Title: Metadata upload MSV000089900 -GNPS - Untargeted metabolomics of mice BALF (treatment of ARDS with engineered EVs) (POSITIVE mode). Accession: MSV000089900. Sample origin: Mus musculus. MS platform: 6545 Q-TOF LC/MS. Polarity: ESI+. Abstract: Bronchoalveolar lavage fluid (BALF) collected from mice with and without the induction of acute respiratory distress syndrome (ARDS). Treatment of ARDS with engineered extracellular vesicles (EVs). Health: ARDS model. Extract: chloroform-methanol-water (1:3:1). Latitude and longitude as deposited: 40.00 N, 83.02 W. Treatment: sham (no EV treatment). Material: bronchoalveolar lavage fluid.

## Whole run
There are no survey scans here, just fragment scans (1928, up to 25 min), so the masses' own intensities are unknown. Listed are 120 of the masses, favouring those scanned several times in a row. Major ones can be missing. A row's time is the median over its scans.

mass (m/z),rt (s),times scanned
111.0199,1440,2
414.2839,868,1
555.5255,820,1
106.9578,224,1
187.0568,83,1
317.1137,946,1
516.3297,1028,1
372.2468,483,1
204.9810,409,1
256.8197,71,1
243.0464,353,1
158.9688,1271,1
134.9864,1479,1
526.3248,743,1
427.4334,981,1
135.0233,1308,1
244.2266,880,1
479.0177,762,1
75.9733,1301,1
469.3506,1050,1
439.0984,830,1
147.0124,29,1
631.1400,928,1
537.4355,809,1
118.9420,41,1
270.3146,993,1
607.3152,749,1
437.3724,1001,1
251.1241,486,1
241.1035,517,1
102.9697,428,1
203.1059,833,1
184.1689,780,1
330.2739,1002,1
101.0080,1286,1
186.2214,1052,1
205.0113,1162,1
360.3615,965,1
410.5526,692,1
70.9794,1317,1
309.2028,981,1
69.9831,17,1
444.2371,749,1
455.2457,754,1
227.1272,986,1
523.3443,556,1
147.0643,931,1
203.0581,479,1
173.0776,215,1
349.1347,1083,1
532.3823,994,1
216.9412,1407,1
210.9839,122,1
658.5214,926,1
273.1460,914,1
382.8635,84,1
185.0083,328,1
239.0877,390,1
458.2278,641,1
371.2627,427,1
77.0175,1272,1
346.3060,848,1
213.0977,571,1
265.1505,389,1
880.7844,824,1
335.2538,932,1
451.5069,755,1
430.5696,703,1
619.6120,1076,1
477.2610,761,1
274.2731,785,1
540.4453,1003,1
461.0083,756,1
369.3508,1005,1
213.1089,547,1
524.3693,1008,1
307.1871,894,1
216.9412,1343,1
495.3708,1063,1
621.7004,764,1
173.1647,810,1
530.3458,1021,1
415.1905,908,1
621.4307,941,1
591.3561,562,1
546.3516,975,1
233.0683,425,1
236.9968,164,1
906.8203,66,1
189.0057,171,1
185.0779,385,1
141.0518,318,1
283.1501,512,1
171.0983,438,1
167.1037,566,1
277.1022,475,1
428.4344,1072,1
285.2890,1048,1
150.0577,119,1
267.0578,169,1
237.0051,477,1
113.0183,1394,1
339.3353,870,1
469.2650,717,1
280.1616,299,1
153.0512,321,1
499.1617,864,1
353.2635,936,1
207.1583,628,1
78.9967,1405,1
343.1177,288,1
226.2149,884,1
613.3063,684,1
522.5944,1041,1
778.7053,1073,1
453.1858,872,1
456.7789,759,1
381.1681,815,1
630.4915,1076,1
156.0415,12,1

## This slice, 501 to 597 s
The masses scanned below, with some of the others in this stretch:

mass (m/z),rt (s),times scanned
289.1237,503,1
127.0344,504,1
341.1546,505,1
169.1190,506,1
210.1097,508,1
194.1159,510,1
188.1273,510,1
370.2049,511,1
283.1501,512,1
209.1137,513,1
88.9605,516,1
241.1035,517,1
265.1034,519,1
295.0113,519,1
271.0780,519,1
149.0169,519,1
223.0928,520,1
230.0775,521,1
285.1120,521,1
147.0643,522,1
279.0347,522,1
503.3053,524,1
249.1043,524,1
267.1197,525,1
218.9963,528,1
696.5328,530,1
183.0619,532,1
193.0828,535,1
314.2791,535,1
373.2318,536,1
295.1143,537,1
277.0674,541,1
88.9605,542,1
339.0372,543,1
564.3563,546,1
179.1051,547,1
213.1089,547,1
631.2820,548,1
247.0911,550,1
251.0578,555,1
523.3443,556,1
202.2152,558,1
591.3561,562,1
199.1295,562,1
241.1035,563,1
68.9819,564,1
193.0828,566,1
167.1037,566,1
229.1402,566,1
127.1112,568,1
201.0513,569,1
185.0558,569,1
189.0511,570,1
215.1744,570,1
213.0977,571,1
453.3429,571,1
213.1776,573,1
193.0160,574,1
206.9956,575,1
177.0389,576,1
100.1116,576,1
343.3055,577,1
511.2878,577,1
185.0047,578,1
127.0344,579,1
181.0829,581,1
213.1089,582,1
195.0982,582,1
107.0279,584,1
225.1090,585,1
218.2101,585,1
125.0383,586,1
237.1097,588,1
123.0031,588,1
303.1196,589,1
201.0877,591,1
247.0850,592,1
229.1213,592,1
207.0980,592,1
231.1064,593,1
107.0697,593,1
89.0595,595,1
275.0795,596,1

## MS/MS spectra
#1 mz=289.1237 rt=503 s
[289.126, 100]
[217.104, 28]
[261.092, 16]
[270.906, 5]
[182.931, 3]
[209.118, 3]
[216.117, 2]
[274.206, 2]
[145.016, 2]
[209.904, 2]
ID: Losses from the precursor: C2H4 to 261.092. Tentative formulas, best first: C17H21O2S+ 0.18.

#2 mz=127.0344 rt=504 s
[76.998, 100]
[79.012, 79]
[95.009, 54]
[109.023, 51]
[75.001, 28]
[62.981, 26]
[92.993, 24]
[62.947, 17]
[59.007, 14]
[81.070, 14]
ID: Reads as magnesium adduct ion (MgC3H7N2O2+). (p = 0.71)

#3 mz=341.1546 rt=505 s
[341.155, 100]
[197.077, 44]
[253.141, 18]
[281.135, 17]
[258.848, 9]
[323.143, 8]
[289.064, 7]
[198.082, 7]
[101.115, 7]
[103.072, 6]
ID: Losses from the precursor: H2O to 323.143, C2H4O2 to 281.135.

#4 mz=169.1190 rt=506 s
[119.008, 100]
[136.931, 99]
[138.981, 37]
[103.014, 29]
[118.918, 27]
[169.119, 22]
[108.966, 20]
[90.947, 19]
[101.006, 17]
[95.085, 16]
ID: No annotation.

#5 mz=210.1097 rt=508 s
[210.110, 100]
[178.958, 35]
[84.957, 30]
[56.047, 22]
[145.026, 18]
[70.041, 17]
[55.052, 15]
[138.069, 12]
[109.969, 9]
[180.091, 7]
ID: Ion formula C9H17NNaO3+; adduct and structure open. This ion alone may not settle the call.

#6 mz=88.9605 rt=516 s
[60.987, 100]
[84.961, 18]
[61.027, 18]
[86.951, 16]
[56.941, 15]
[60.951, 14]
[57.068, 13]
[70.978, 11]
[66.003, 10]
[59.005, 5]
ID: Reads as inorganic or metal-containing ion. (p = 0.80)

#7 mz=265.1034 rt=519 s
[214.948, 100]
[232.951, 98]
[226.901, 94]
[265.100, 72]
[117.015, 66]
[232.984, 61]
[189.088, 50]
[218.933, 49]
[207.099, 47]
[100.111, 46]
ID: No annotation.

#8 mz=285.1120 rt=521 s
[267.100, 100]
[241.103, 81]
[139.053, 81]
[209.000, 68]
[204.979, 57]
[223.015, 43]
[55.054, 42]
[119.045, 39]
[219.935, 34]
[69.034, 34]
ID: Tentative composition C17H17O4+. Some main peaks are unassigned, so the spectrum may be mixed.

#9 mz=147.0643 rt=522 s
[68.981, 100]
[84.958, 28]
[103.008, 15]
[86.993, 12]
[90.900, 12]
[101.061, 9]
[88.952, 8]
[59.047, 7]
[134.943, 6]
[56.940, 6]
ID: Likely formula C6H10O4 ([M+H]+, ion C6H11O4+). Some main peaks are unassigned, so the spectrum may be mixed.

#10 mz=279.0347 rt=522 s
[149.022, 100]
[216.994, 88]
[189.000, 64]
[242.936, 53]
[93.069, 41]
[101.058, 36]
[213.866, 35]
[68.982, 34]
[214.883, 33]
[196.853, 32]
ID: Not annotated.

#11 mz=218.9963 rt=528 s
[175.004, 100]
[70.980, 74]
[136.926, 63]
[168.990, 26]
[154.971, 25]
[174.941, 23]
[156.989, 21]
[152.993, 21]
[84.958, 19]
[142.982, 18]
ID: No confident match or formula.

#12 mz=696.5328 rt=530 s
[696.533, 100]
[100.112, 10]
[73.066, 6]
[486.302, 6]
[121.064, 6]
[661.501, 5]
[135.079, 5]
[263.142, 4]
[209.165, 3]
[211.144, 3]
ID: No annotation.

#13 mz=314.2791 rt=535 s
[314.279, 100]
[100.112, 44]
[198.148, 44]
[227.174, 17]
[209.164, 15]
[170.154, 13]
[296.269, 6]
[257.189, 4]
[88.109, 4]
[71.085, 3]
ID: Likely formula C17H35N3O2 ([M+H]+, ion C17H36N3O2+). (p = 0.95).
Fragment ions: 314.279 C17H36N3O2+ precursor; 296.269 C17H34N3O+; 227.174 C12H23N2O2+; 198.148 C11H20NO2+; 170.154 C10H20NO+; 100.112 C6H14N+; 71.085 C5H11+
Candidates for C17H35N3O2 [M+H]+, with the chance of each: CCCCCNC(=O)CCCCC(=O)NCCCCCCN (in silico), p=0.20; other, p=0.80

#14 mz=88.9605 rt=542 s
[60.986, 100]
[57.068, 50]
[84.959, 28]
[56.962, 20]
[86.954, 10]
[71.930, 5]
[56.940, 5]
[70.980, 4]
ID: Reads as inorganic or metal-containing ion. (p = 0.80)

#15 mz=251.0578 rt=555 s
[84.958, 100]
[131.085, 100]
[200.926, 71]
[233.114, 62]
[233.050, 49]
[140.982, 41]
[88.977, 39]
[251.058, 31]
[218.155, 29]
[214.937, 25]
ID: Unknown.

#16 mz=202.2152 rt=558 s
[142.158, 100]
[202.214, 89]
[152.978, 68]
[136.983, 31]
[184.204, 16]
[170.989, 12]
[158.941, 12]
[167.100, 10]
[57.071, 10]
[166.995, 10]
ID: Likely formula C12H27NO ([M+H]+, ion C12H28NO+).

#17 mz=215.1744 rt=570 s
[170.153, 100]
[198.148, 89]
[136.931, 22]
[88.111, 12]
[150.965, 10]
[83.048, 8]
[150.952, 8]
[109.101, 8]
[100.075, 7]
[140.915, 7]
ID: Likely formula C11H22N2O2 ([M+H]+, ion C11H23N2O2+). (p = 0.93).
Fragment ions: 198.148 C11H20NO2+; 170.153 C10H20NO+; 109.101 C8H13+; 100.075 C5H10NO+; 88.111 C5H14N+; 83.048 C5H7O+
Candidates for C11H22N2O2 [M+H]+, with the chance of each: N'-pentylhexanediamide, CCCCCNC(=O)CCCCC(N)=O, p=0.38; CCC(C)CNC(=O)CCCCC(N)=O (in silico), p=0.07; N'-(3-methylbutyl)hexanediamide, CC(C)CCNC(=O)CCCCC(N)=O, p=0.04; other, p=0.51

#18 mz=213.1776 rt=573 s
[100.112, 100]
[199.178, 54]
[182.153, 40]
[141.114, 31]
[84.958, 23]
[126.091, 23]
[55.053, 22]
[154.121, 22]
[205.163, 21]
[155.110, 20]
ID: Unassigned.

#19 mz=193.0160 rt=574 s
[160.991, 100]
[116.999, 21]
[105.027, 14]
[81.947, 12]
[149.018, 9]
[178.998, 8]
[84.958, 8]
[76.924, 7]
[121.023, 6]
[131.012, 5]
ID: Tentative formulas, best first: C7H5N4OS+ 0.11.

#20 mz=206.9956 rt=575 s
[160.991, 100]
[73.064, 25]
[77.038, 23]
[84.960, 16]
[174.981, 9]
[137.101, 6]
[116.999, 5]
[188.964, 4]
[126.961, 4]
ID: Reads as calcium adduct ion (CaC8H7O4+). (p = 0.54)

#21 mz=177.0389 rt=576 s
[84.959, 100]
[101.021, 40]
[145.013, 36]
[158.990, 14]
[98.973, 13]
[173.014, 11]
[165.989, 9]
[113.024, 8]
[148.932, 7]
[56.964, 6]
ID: Tentative composition C6H9O6+. This spectrum alone may not be enough to confirm it. Some main peaks are unassigned, so the spectrum may be mixed.

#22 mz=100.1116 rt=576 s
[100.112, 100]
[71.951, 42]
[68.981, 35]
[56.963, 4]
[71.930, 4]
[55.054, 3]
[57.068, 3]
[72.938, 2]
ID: Ion formula C6H14N+; adduct and structure open.

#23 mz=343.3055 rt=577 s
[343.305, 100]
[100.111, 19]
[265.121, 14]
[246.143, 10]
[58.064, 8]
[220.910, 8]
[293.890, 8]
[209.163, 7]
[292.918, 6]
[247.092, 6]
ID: No annotation.

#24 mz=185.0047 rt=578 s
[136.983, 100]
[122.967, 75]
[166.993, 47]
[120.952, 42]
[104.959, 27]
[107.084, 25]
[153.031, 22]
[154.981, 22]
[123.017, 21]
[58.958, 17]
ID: Reads as inorganic or metal-containing ion. (p = 0.80)

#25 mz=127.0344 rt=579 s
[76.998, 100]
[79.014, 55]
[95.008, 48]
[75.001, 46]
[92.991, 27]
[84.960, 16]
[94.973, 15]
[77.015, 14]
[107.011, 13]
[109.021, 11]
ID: Reads as magnesium adduct ion (MgC3H7N2O2+). (p = 0.71)

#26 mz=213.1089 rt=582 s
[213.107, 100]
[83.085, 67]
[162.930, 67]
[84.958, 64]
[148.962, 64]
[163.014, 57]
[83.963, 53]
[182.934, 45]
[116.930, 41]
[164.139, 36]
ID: Unassigned.

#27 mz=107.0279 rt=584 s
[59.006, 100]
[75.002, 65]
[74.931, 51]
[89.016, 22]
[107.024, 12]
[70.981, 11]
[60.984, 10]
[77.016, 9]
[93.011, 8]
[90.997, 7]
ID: Losses from the precursor: CH4O to 75.002.

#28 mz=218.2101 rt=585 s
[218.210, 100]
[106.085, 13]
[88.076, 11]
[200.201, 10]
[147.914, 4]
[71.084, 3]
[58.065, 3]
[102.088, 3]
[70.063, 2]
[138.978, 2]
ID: Ion formula C12H28NO2+; adduct and structure open. A better scan would help confirm this. (p = 0.91).
Fragment ions: 218.210 C12H28NO2+ precursor; 200.201 C12H26NO+

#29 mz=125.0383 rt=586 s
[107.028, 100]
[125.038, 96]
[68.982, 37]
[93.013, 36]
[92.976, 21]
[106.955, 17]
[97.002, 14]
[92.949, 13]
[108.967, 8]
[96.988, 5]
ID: Reads as aluminium adduct ion (AlC2H10O4+). (p = 0.79)

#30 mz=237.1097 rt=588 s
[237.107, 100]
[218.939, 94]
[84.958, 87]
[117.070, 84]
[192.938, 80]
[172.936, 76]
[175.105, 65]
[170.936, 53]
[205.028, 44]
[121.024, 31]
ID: No confident match or formula.

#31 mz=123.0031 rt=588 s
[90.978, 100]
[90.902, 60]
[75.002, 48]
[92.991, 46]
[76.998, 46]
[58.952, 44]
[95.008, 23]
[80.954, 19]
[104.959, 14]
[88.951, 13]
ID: Reads as inorganic or metal-containing ion. A better scan would help confirm this. (p = 0.77)

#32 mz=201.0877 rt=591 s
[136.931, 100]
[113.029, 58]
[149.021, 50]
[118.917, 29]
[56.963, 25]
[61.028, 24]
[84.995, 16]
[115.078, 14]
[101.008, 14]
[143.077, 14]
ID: No annotation.

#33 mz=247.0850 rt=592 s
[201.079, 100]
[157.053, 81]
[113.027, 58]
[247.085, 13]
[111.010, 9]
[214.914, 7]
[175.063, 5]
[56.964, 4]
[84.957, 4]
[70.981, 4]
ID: Reads as calcium adduct ion (CaC9H19O5+). (p = 0.79)

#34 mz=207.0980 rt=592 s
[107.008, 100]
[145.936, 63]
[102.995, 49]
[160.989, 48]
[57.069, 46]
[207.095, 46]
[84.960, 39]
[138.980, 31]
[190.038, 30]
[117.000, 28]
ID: Unknown.

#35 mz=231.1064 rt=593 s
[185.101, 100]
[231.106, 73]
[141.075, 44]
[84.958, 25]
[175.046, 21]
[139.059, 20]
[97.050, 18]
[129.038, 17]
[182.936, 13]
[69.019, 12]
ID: Losses from the precursor: CH2O2 to 185.101.

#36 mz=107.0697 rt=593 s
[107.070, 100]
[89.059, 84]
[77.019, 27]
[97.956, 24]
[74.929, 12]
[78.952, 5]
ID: Likely Diethylene glycol, OCCOCCO (C4H10O3, [M+H]+). (p = 0.74). Class: Organooxygen compounds.
Fragment ions: 107.070 C4H11O3+ precursor; 89.059 C4H9O2+
Candidates for C4H10O3 [M+H]+, with the chance of each: Diethylene glycol, OCCOCCO, p=0.74; 1,2,4-Butanetriol, OCCC(O)CO, p=0.04; other, p=0.22

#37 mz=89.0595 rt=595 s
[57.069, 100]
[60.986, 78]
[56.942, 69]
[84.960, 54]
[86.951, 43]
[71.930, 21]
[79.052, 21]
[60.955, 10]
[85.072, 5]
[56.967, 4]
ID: Tentative composition C4H9O2+. A better scan would help confirm this. Some main peaks are unassigned, so the spectrum may be mixed.

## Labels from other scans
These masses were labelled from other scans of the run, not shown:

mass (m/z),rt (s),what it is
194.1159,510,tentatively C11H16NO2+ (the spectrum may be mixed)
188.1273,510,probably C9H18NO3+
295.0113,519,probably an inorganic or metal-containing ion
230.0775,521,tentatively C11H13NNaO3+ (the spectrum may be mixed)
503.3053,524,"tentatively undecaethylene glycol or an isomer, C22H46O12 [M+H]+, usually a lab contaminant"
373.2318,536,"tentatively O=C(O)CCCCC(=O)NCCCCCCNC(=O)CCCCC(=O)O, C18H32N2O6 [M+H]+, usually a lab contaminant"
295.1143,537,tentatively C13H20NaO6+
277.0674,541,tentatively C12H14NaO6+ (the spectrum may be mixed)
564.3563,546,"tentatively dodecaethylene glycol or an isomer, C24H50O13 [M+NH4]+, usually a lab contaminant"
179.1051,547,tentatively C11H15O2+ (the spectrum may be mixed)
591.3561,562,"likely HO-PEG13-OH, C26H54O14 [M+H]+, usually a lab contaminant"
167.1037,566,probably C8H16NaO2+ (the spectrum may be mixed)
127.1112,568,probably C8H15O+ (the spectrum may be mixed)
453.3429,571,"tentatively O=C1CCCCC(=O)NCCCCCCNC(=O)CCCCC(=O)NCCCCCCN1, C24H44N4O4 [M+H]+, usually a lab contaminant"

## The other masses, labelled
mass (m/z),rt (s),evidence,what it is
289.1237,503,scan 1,unknown
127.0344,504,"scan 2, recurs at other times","probably a magnesium adduct ion (perhaps background, or a peak's tail)"
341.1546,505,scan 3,unknown
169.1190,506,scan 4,unknown
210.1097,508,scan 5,probably C9H17NNaO3+
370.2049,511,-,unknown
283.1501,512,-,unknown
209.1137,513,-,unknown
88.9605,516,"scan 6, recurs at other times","probably an inorganic or metal-containing ion (perhaps background, or a peak's tail)"
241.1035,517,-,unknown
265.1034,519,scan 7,unknown
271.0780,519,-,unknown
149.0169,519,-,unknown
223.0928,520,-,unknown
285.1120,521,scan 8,tentatively C17H17O4+ (the spectrum may be mixed)
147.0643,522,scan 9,probably C6H10O4 [M+H]+ (the spectrum may be mixed)
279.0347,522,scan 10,unknown
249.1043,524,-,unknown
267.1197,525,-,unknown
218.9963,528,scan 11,unknown
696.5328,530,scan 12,unknown
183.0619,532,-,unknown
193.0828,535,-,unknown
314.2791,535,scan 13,probably C17H35N3O2 [M+H]+
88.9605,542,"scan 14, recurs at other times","probably an inorganic or metal-containing ion (perhaps background, or a peak's tail)"
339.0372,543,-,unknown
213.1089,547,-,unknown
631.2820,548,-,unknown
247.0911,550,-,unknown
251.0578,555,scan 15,unknown
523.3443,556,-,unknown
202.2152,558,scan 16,probably C12H27NO [M+H]+
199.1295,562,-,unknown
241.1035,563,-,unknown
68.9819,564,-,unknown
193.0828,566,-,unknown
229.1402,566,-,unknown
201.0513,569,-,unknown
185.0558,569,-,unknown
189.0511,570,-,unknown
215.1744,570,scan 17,probably C11H22N2O2 [M+H]+
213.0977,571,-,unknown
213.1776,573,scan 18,unknown
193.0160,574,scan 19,unknown
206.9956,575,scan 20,probably a calcium adduct ion
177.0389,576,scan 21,tentatively C6H9O6+ (the spectrum may be mixed)
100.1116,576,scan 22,probably C6H14N+
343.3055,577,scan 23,unknown
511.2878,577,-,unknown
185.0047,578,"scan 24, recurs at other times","probably an inorganic or metal-containing ion (perhaps background, or a peak's tail)"
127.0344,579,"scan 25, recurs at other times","probably a magnesium adduct ion (perhaps background, or a peak's tail)"
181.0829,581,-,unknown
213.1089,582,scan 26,unknown
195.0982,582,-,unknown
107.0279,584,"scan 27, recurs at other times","unknown (perhaps background, or a peak's tail)"
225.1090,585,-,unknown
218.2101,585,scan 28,probably C12H28NO2+
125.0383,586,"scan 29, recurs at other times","probably an aluminium adduct ion (perhaps background, or a peak's tail)"
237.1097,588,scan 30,unknown
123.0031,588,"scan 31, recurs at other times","probably an inorganic or metal-containing ion (perhaps background, or a peak's tail)"
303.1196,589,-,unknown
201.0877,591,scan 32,unknown
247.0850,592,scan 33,probably a calcium adduct ion
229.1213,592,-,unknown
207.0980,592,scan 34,unknown
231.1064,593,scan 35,unknown
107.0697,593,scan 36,"likely Diethylene glycol, C4H10O3 [M+H]+, usually a lab contaminant"
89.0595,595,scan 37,tentatively C4H9O2+ (the spectrum may be mixed)
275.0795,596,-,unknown